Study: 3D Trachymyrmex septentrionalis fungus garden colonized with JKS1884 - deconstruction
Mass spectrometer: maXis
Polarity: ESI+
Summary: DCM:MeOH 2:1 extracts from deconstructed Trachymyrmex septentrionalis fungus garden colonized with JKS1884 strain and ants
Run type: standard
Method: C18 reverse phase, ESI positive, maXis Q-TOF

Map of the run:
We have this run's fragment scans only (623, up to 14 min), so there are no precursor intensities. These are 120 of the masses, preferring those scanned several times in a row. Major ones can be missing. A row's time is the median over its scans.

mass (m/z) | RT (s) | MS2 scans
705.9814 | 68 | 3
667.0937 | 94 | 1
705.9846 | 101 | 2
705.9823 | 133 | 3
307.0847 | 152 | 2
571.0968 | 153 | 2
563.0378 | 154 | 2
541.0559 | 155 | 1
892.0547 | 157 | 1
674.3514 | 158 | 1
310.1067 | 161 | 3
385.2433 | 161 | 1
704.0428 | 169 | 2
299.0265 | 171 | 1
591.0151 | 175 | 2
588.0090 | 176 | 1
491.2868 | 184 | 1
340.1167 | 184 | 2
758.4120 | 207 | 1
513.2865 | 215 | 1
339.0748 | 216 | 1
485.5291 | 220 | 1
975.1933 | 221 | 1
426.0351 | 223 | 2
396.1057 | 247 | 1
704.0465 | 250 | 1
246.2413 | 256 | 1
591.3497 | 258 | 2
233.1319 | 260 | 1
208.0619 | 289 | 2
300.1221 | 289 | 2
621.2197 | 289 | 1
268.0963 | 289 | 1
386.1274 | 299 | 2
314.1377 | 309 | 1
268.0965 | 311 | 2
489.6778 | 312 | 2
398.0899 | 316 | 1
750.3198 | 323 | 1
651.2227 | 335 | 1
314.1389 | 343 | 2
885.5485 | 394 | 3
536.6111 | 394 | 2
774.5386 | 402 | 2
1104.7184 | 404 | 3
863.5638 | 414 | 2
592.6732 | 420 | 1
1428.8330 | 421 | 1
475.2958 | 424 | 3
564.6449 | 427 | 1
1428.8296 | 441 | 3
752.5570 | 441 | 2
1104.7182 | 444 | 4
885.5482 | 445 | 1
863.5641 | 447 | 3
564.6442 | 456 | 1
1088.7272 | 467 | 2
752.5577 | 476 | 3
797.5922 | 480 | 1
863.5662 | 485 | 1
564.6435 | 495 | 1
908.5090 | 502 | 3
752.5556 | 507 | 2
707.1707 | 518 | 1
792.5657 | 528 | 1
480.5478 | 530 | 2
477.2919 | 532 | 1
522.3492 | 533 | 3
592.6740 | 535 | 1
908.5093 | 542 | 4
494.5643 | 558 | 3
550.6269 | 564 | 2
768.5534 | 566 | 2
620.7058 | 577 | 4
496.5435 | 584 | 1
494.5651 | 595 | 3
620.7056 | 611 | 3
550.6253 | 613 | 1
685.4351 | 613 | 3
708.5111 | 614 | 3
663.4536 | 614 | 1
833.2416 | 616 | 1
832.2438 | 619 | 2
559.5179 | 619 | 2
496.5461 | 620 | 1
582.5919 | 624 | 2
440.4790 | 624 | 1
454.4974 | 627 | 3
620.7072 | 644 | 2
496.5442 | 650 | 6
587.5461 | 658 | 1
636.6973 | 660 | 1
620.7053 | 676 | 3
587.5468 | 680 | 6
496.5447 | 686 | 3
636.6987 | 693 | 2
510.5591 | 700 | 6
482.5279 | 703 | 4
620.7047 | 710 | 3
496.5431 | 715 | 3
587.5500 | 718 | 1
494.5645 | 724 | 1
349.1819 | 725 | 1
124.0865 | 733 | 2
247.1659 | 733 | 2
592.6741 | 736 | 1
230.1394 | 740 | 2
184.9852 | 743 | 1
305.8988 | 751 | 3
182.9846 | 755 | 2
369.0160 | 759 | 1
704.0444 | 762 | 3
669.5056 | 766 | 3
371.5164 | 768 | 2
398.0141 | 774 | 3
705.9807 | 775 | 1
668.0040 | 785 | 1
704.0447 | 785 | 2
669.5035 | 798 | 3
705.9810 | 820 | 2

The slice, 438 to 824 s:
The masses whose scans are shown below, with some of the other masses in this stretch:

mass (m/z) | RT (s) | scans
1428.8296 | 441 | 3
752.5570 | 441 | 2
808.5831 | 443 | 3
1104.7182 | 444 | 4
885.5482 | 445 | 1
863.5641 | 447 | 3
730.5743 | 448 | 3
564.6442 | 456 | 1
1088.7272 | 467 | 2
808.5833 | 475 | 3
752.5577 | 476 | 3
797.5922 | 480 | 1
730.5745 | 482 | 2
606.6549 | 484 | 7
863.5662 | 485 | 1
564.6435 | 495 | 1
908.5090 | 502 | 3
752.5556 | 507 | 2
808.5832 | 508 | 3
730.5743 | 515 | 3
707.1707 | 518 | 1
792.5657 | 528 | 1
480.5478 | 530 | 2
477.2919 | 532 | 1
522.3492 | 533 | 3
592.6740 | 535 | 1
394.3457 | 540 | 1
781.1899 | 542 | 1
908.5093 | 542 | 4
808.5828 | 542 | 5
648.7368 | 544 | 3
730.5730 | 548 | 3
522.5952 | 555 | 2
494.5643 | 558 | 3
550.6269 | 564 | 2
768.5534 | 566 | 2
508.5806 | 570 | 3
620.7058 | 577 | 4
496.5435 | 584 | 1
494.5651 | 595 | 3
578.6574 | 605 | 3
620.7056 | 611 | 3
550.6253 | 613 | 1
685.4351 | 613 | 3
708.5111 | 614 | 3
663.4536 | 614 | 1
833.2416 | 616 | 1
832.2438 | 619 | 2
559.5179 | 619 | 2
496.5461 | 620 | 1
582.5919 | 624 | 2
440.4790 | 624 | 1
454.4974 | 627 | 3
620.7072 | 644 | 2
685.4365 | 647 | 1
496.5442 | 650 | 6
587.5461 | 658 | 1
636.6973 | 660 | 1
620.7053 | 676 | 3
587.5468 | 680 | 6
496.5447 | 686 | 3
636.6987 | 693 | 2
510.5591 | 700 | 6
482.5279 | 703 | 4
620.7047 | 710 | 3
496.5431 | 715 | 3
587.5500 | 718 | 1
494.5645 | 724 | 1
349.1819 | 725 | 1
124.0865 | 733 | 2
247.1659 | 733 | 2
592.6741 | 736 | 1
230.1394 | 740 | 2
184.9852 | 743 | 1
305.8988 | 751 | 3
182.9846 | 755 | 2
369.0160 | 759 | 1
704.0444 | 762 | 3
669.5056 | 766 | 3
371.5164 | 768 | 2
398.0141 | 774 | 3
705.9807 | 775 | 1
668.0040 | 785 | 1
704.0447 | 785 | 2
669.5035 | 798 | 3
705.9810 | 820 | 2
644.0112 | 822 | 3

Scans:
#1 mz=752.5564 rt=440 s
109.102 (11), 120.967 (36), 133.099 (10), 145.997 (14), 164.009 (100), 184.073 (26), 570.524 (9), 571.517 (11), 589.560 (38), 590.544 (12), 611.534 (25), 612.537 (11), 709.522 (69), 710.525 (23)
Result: Composition C41H80NNaO7P+; not identified further. Estimated probability 0.95. Class: Glycerophospholipids.
Annotated peaks: 589.560 = C39H73O3+ loss of C2H7NNaO4P | 164.009 = C2H8NNaO4P+ | 109.102 = C8H13+

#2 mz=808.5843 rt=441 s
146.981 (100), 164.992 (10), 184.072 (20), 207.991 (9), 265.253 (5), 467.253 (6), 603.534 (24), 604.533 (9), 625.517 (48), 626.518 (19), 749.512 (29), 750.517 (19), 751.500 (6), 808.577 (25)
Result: Composition C44H84NNaO8P+; not identified further. Estimated probability 0.95. Class: Glycerophospholipids.
Annotated peaks: 808.577 = C44H84NNaO8P+ precursor | 750.517 = C41H76NaO8P+• | 749.512 = C41H75NaO8P+ loss of C3H9N | 604.533 = C38H70NO4+ | 467.253 = C23H41NaO6P+ | 265.253 = C18H33O+ | 164.992 = C2H7NaO5P+ | 146.981 = C2H5NaO4P+

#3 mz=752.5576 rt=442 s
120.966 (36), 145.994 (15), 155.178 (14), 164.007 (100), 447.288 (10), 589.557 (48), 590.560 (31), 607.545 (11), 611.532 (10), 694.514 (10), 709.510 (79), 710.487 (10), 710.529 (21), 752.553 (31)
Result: Composition C41H80NNaO7P+; not identified further. This scan alone may not settle the call.

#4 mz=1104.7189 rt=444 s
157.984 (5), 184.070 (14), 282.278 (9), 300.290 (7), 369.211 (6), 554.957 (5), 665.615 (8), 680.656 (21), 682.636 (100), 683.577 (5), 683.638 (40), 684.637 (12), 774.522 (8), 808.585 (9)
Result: Tentatively MIPC-D (C24), CCCCCCCCCCCCCCCCCCCCCC(O)C(O)C(=O)NC(COP(=O)(O)OC1C(O)C(O)C(O)C(O)C1OC1OC(CO)C(O)C(O)C1O)C(O)C(O)CCCCCCCCCCCCCC or a related isomer (C54H106NO19P, [M+H]+). Estimated probability 0.52.
Annotated peaks: 774.522 = C37H76NO15+ | 683.577 = C41H80O5P+ | 682.636 = C42H84NO5+ | 680.656 = C43H86NO4+ | 369.211 = C16H33O9+ | 300.290 = C18H38NO2+ | 282.278 = C18H36NO+
Structure candidates for C54H106NO19P [M+H]+, most likely first: MIPC-D (C24), CCCCCCCCCCCCCCCCCCCCCC(O)C(O)C(=O)NC(COP(=O)(O)OC1C(O)C(O)C(O)C(O)C1OC1OC(CO)C(O)C(O)C1O)C(O)C(O)CCCCCCCCCCCCCC, p=0.16 | not listed, p=0.84

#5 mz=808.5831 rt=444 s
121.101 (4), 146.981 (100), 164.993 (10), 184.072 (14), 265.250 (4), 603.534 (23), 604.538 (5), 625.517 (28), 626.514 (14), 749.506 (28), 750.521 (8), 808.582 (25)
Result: Composition C44H84NNaO8P+; not identified further. Estimated probability 0.95. Class: Glycerophospholipids.
Annotated peaks: 808.582 = C44H84NNaO8P+ precursor | 749.506 = C41H75NaO8P+ loss of C3H9N | 265.250 = C16H34NaO+ | 164.993 = C2H7NaO5P+ | 146.981 = C2H5NaO4P+

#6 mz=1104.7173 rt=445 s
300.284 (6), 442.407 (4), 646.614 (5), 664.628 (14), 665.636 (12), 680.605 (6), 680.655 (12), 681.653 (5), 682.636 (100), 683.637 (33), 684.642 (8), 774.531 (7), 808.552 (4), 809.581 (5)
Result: Tentatively MIPC-D (C24), CCCCCCCCCCCCCCCCCCCCCC(O)C(O)C(=O)NC(COP(=O)(O)OC1C(O)C(O)C(O)C(O)C1OC1OC(CO)C(O)C(O)C1O)C(O)C(O)CCCCCCCCCCCCCC or a related isomer (C54H106NO19P, [M+H]+). Estimated probability 0.52.
Annotated peaks: 808.552 = C38H83NO14P+ | 682.636 = C42H84NO5+ | 680.655 = C43H86NO4+ | 664.628 = C42H82NO4+ | 646.614 = C42H80NO3+
Structure candidates for C54H106NO19P [M+H]+, most likely first: MIPC-D (C24), CCCCCCCCCCCCCCCCCCCCCC(O)C(O)C(=O)NC(COP(=O)(O)OC1C(O)C(O)C(O)C(O)C1OC1OC(CO)C(O)C(O)C1O)C(O)C(O)CCCCCCCCCCCCCC, p=0.16 | not listed, p=0.84

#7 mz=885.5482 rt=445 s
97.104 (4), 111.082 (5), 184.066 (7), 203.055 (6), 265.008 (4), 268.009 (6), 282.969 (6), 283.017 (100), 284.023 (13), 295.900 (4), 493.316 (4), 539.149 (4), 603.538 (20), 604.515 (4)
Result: Likely formula C45H83O13P ([M+Na]+, ion C45H83NaO13P+). Estimated probability 0.91.
Annotated peaks: 603.538 = C39H71O4+ | 265.008 = C6H11NaO8P+ | 203.055 = C8H11O6+

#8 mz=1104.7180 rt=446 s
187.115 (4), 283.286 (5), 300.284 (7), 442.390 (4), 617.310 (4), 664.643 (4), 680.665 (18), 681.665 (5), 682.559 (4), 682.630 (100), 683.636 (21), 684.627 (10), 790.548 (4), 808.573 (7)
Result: Tentatively MIPC-D (C24), CCCCCCCCCCCCCCCCCCCCCC(O)C(O)C(=O)NC(COP(=O)(O)OC1C(O)C(O)C(O)C(O)C1OC1OC(CO)C(O)C(O)C1O)C(O)C(O)CCCCCCCCCCCCCC or a related isomer (C54H106NO19P, [M+H]+). Estimated probability 0.51.
Annotated peaks: 808.573 = C42H83NO11P+ | 682.630 = C42H85NO3P+ | 682.559 = C40H76NO7+
Structure candidates for C54H106NO19P [M+H]+, most likely first: MIPC-D (C24), CCCCCCCCCCCCCCCCCCCCCC(O)C(O)C(=O)NC(COP(=O)(O)OC1C(O)C(O)C(O)C(O)C1OC1OC(CO)C(O)C(O)C1O)C(O)C(O)CCCCCCCCCCCCCC, p=0.15 | not listed, p=0.85

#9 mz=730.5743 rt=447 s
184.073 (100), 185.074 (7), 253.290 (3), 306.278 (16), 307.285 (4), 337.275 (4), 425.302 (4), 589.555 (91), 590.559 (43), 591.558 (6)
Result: Composition C41H81NO7P+; not identified further. Estimated probability 0.99. Class: Glycerophospholipids.
Annotated peaks: 589.555 = C39H73O3+ loss of C2H8NO4P | 337.275 = C21H37O3+ | 184.073 = C5H15NO4P+

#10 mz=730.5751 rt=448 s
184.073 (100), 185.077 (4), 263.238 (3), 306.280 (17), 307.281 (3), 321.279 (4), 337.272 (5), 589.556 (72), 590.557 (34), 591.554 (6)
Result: Composition C41H81NO7P+; not identified further. Estimated probability 0.99.
Annotated peaks: 589.556 = C39H73O3+ loss of C2H8NO4P | 321.279 = C21H37O2+ | 306.280 = C20H36NO+ | 184.073 = C5H15NO4P+

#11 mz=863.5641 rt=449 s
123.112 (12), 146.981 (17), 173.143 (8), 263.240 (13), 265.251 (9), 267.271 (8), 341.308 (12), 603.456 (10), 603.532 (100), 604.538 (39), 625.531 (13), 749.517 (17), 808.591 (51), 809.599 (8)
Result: Appears at about the same time as scan 7, and together they fit one molecule, C45H83O13P, as [M+Na]+ there and [M+H]+ here. So this ion is probably C45H84O13P+.

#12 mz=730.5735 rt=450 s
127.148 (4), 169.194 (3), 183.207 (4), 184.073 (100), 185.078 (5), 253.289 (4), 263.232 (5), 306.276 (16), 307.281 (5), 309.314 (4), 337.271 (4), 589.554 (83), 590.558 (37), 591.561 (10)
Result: Composition C41H81NO7P+; not identified further. Estimated probability 0.99. Class: Glycerophospholipids.
Annotated peaks: 589.554 = C39H73O3+ loss of C2H8NO4P | 309.314 = C21H41O+ | 184.073 = C5H15NO4P+

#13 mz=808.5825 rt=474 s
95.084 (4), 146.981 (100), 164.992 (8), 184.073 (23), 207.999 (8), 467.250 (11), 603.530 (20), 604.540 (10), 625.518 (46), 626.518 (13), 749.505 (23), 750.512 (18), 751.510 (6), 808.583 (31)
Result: Composition C44H84NNaO8P+; not identified further. Estimated probability 0.95. Class: Glycerophospholipids.
Annotated peaks: 808.583 = C44H84NNaO8P+ precursor | 207.999 = C3H8NNaO6P+ | 164.992 = C2H7NaO5P+ | 146.981 = C2H5NaO4P+

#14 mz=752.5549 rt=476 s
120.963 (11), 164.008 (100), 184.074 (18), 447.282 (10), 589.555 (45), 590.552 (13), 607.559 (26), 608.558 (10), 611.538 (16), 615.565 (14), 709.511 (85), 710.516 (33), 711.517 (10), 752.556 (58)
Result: Best ion formula, uncertain: C41H80NNaO7P+. Estimated probability 0.75. Class: Glycerophospholipids.
Annotated peaks: 752.556 = C41H80NNaO7P+ precursor | 611.538 = C39H72NaO3+ loss of C2H8NO4P | 608.558 = C36H75NNaO4+ loss of C5H5O3P | 164.008 = C2H8NNaO4P+

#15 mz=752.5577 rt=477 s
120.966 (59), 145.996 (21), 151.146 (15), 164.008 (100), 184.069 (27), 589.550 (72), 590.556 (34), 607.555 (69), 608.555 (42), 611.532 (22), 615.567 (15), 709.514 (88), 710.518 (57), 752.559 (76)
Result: Composition C41H80NNaO7P+; not identified further. Estimated probability 0.95.
Annotated peaks: 752.559 = C41H80NNaO7P+ precursor | 709.514 = C39H75NaO7P+ loss of C2H5N | 615.567 = C39H76NaO3+ loss of C2H4NO4P | 164.008 = C2H8NNaO4P+

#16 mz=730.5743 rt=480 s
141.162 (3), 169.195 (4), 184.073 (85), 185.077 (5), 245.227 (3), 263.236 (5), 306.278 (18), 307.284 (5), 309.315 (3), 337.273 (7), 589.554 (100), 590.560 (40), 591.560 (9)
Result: Composition C41H81NO7P+; not identified further. Estimated probability 0.99. Class: Glycerophospholipids.
Annotated peaks: 589.554 = C39H73O3+ loss of C2H8NO4P | 337.273 = C21H37O3+ | 306.278 = C20H36NO+ | 263.236 = C18H31O+ | 184.073 = C5H15NO4P+

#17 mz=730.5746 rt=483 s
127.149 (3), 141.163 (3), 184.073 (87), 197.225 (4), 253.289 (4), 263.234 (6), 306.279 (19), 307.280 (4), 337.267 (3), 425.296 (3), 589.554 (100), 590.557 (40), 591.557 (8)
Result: Composition C41H81NO7P+; not identified further. Estimated probability 0.99.
Annotated peaks: 589.554 = C39H73O3+ loss of C2H8NO4P | 306.279 = C20H36NO+

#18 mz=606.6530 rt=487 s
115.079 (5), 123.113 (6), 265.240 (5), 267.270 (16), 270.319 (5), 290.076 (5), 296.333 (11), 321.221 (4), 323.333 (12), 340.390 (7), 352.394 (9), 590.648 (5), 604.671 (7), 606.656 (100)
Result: Tentative formulas, best first: C41H84NO+ 0.19. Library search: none.

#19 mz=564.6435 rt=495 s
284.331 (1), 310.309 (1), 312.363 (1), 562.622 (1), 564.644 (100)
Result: Composition C39H82N+; not identified further. Estimated probability 1.00. Class: Organonitrogen compounds.
Annotated peaks: 564.644 = C39H82N+ precursor | 312.363 = C21H46N+ | 284.331 = C19H42N+
Structure candidates, most likely first: N-methyl-N-octadecylicosan-1-amine, CCCCCCCCCCCCCCCCCCCCN(C)CCCCCCCCCCCCCCCCCC as [M+H]+, p=0.22 | ethyl-methyl-dioctadecylazanium, CCCCCCCCCCCCCCCCCC[N+](C)(CC)CCCCCCCCCCCCCCCCCC as [M]+, p=0.10 | CCCCCCCCCCCCCCCCCCCC[N+](C)(C)CCCCCCCCCCCCCCCCC as [M]+ (in silico), p=0.06 | not listed, p=0.62

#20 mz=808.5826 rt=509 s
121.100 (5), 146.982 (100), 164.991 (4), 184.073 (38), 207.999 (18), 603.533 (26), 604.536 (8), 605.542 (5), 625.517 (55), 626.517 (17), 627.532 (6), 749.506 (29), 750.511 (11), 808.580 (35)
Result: Composition C44H84NNaO8P+; not identified further. Estimated probability 0.95. Class: Glycerophospholipids.
Annotated peaks: 808.580 = C44H84NNaO8P+ precursor | 749.506 = C41H75NaO8P+ loss of C3H9N | 627.532 = C39H72NaO4+ loss of C5H12NO4P | 207.999 = C3H8NNaO6P+ | 146.982 = C2H5NaO4P+

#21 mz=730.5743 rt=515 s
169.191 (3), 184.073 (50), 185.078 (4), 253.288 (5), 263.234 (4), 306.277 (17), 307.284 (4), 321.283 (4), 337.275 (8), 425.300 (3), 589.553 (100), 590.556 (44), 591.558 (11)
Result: Composition C41H81NO7P+; not identified further. This scan alone may not settle the call.

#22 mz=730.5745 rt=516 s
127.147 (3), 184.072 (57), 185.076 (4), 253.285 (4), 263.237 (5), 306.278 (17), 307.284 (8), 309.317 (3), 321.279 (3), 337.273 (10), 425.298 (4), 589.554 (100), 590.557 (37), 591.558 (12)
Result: Composition C41H81NO7P+; not identified further. Estimated probability 0.99. Class: Glycerophospholipids.
Annotated peaks: 589.554 = C39H73O3+ loss of C2H8NO4P | 337.273 = C21H37O3+ | 306.278 = C20H36NO+ | 263.237 = C18H31O+

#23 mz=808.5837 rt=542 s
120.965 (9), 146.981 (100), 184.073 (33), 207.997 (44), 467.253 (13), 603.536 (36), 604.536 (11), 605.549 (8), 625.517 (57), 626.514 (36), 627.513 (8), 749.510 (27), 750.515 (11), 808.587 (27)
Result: Composition C44H84NNaO8P+; not identified further. Estimated probability 0.95.
Annotated peaks: 808.587 = C44H84NNaO8P+ precursor | 749.510 = C41H75NaO8P+ loss of C3H9N | 467.253 = C23H41NaO6P+ | 146.981 = C2H5NaO4P+

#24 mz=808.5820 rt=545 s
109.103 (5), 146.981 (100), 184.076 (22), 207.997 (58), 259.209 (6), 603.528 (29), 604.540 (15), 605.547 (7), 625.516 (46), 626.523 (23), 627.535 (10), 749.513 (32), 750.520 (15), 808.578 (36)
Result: Composition C44H84NNaO8P+; not identified further. Estimated probability 0.95. Class: Glycerophospholipids.
Annotated peaks: 808.578 = C44H84NNaO8P+ precursor | 750.520 = C41H76NaO8P+• | 749.513 = C41H75NaO8P+ loss of C3H9N | 626.523 = C35H74NNaO4P+ loss of C9H10O4 | 605.547 = C37H74NaO4+ | 184.076 = C12H10NO+ | 146.981 = C2H5NaO4P+

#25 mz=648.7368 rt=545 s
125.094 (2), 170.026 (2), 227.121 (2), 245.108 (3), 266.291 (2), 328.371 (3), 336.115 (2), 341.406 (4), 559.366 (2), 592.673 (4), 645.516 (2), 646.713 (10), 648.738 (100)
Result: Best ion formula, uncertain: C45H94N+. This scan alone may not settle the call.

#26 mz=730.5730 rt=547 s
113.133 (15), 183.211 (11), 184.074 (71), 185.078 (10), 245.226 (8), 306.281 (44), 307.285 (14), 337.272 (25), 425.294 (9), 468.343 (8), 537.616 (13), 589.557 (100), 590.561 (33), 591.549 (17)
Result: Composition C41H81NO7P+; not identified further. Estimated probability 0.93. Class: Glycerophospholipids.
Annotated peaks: 591.549 = C35H76O4P+ loss of C6H5NO3 | 589.557 = C39H73O3+ loss of C2H8NO4P | 306.281 = C20H36NO+ | 245.226 = C18H29+ | 184.074 = C5H15NO4P+ | 183.211 = C13H27+ | 113.133 = C8H17+

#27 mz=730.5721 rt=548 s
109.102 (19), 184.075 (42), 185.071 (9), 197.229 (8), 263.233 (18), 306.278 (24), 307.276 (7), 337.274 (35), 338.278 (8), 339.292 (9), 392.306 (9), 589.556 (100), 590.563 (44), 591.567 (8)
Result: Composition C41H81NO7P+; not identified further. Estimated probability 1.00. Class: Glycerophospholipids.
Annotated peaks: 590.563 = C35H77NO3P+ loss of C6H4O4 | 589.556 = C39H73O3+ loss of C2H8NO4P | 339.292 = C21H39O3+ | 337.274 = C21H37O3+ | 306.278 = C20H36NO+ | 184.075 = C12H10NO+ | 109.102 = C8H13+

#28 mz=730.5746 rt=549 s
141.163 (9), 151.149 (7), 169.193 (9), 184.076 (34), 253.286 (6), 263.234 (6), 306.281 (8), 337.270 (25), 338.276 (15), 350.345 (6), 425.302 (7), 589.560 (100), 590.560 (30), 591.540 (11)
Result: Composition C41H81NO7P+; not identified further. Estimated probability 0.98. Class: Glycerophospholipids. This scan alone may not settle the call.
Annotated peaks: 425.302 = C21H46O6P+ | 306.281 = C20H36NO+ | 184.076 = C12H10NO+ | 151.149 = C11H19+ | 141.163 = C10H21+

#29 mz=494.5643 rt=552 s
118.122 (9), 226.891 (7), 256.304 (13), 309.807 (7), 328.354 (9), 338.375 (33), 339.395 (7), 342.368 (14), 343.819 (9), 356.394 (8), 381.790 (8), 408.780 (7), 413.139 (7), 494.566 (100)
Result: Best ion formula, uncertain: C34H72N+.

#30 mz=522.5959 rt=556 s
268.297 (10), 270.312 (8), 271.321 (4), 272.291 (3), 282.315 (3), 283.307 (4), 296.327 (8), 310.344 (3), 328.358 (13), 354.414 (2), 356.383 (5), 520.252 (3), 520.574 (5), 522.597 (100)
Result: Best ion formula, uncertain: C36H76N+.

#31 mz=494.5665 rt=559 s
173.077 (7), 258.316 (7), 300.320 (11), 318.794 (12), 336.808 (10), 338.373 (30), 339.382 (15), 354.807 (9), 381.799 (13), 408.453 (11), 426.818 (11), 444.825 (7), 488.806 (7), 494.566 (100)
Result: Best ion formula, uncertain: C34H72N+. This scan alone may not settle the call.

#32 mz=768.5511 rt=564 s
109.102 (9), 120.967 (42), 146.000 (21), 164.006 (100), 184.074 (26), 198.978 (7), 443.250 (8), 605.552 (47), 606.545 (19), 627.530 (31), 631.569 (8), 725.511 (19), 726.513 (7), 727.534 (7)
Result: Composition C41H80NNaO8P+; not identified further. Estimated probability 0.97.
Annotated peaks: 725.511 = C39H75NaO8P+ loss of C2H5N | 627.530 = C39H72NaO4+ loss of C2H8NO4P | 198.978 = C5H5NaO5P+ | 146.000 = C4H5NO3P+ | 109.102 = C8H13+

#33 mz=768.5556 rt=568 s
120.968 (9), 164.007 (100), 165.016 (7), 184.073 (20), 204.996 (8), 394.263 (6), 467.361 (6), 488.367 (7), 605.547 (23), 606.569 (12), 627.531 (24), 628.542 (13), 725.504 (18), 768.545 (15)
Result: Best ion formula, uncertain: C43H79NO8P+.

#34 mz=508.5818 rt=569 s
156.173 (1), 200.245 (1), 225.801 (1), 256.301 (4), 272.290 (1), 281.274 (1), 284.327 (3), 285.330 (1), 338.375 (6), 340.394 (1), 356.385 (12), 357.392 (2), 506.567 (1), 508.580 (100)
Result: Composition C35H74N+; not identified further. This scan alone may not settle the call.

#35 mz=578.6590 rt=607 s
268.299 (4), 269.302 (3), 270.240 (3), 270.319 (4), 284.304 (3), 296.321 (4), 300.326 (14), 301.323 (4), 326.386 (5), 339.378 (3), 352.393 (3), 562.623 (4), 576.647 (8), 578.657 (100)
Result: Best ion formula, uncertain: C40H84N+.

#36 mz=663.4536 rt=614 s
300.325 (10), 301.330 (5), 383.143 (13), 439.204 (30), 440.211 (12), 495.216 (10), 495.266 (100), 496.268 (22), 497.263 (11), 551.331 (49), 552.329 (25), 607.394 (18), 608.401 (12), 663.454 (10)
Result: Level 3: C42H63O4P | [M+H]+ | Tris(2,4-di-tert-butylphenyl)phosphate or isomer | c1c(C(C)(C)C)ccc(OP(=O)(Oc2ccc(C(C)(C)C)cc2C(C)(C)C)Oc2ccc(C(C)(C)C)cc2C(C)(C)C)c1C(C)(C)C. Compound class: Organic acids and derivatives / Organic phosphoric acids and derivatives.
Annotated peaks: 663.454 = C42H64O4P+ precursor | 608.401 = C38H57O4P+• | 607.394 = C38H56O4P+ loss of C4H8 | 551.331 = C34H48O4P+ loss of C8H16 | 495.266 = C30H40O4P+ loss of C12H24 | 440.211 = C26H33O4P+• | 439.204 = C26H32O4P+ | 383.143 = C22H24O4P+

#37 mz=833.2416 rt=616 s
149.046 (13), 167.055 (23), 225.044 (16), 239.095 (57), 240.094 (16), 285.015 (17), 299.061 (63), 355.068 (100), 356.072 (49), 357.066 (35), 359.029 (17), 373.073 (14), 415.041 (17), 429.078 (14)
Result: Likely siloxane background ion. Estimated probability 0.95.

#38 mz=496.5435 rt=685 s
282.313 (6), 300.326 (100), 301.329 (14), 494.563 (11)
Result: Composition C33H70NO+; not identified further. Estimated probability 1.00.
Annotated peaks: 300.326 = C19H42NO+ loss of C14H28

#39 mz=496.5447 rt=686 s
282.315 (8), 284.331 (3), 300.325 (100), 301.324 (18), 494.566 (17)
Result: Composition C33H70NO+; not identified further. Estimated probability 1.00.
Annotated peaks: 300.325 = C19H42NO+ loss of C14H28 | 282.315 = C19H40N+

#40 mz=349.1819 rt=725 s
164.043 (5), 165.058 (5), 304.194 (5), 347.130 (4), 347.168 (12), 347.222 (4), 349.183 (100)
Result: Best ion formula, uncertain: C21H22FN4+.

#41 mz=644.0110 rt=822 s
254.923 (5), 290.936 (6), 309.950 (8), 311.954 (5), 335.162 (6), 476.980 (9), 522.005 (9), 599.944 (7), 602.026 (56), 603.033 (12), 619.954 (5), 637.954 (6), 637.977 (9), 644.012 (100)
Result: Likely inorganic or metal-containing ion. Estimated probability 0.65.

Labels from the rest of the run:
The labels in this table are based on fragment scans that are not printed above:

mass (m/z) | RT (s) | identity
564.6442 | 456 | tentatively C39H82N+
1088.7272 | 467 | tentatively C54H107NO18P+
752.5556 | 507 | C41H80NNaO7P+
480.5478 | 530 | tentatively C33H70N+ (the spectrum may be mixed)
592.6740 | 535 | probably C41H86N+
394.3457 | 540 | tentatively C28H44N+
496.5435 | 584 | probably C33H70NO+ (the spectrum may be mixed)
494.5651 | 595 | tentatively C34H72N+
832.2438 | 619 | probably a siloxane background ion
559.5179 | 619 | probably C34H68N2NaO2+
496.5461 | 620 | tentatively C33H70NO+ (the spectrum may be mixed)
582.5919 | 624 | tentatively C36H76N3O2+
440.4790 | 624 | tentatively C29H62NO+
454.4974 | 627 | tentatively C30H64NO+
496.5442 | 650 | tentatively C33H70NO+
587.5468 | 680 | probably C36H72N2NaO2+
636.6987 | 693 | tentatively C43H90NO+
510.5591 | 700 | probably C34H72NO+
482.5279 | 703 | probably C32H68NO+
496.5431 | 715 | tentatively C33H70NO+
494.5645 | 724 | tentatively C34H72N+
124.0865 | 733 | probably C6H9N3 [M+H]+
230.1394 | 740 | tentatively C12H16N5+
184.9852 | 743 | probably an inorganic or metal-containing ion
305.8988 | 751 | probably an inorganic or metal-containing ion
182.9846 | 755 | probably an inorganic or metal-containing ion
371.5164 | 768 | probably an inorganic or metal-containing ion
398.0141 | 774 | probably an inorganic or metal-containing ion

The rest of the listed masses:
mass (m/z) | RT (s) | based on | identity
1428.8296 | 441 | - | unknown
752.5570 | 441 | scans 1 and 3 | C41H80NNaO7P+
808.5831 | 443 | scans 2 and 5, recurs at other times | C44H84NNaO8P+ (perhaps background, or a peak's tail)
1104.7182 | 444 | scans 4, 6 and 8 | tentatively MIPC-D (C24) or an isomer, C54H106NO19P [M+H]+
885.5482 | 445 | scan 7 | probably C45H83O13P [M+Na]+
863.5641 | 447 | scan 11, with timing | probably [M+H]+ of the molecule that gives 885.5482 (C45H83O13P)
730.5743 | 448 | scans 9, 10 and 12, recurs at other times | C41H81NO7P+ (perhaps background, or a peak's tail)
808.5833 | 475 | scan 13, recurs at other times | C44H84NNaO8P+ (perhaps background, or a peak's tail)
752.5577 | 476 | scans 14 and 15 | tentatively C41H80NNaO7P+
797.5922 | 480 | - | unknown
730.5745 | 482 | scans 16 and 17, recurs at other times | C41H81NO7P+ (perhaps background, or a peak's tail)
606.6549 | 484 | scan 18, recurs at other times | unknown (perhaps background, or a peak's tail)
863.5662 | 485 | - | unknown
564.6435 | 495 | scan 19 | C39H82N+
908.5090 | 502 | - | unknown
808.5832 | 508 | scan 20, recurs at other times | C44H84NNaO8P+ (perhaps background, or a peak's tail)
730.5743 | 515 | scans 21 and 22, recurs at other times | probably C41H81NO7P+ (perhaps background, or a peak's tail)
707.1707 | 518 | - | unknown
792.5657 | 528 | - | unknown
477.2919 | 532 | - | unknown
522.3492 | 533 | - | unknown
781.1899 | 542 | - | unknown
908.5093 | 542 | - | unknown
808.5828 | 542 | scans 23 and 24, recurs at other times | C44H84NNaO8P+ (perhaps background, or a peak's tail)
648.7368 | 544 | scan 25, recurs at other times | tentatively C45H94N+ (perhaps background, or a peak's tail)
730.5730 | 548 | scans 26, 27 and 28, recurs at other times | C41H81NO7P+ (perhaps background, or a peak's tail)
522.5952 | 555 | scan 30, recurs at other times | tentatively C36H76N+ (perhaps background, or a peak's tail)
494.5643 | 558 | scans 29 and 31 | tentatively C34H72N+
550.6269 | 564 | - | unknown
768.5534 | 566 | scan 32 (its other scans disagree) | C41H80NNaO8P+
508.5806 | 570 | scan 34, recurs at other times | probably C35H74N+ (perhaps background, or a peak's tail)
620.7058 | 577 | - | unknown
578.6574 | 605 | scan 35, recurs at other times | tentatively C40H84N+ (perhaps background, or a peak's tail)
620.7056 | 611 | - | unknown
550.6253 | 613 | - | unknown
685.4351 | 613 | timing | probably [M+Na]+ of the molecule that gives 663.4536 (tentatively Tris(2,4-di-tert-butylphenyl)phosphate or an isomer), usually a lab contaminant
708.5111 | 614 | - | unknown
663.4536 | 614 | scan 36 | tentatively Tris(2,4-di-tert-butylphenyl)phosphate or an isomer, C42H63O4P [M+H]+, usually a lab contaminant
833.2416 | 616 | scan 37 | probably a siloxane background ion
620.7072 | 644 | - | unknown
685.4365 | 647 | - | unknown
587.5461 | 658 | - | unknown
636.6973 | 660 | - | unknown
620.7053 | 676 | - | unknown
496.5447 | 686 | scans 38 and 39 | C33H70NO+
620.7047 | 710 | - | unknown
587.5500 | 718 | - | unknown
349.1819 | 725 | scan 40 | tentatively C21H22FN4+
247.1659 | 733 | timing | probably [2M+H]+ of the molecule that gives 124.0865 (C6H9N3)
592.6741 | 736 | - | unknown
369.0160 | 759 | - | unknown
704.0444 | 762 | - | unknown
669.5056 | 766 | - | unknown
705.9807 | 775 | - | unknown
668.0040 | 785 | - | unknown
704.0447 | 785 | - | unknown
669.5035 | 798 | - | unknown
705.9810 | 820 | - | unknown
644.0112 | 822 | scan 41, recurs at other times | probably an inorganic or metal-containing ion (perhaps background, or a peak's tail)

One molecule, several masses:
- At 445 s, 2 masses probably come from one molecule, C45H83O13P: 885.5482 [M+Na]+ and 863.5641 [M+H]+.
- At 614 s, 2 masses probably come from one molecule, tentatively Tris(2,4-di-tert-butylphenyl)phosphate or an isomer (C42H63O4P), usually a lab contaminant: 663.4536 [M+H]+ and 685.4351 [M+Na]+.
- At 733 s, 2 masses probably come from one molecule, C6H9N3: 124.0865 [M+H]+ and 247.1659 [2M+H]+.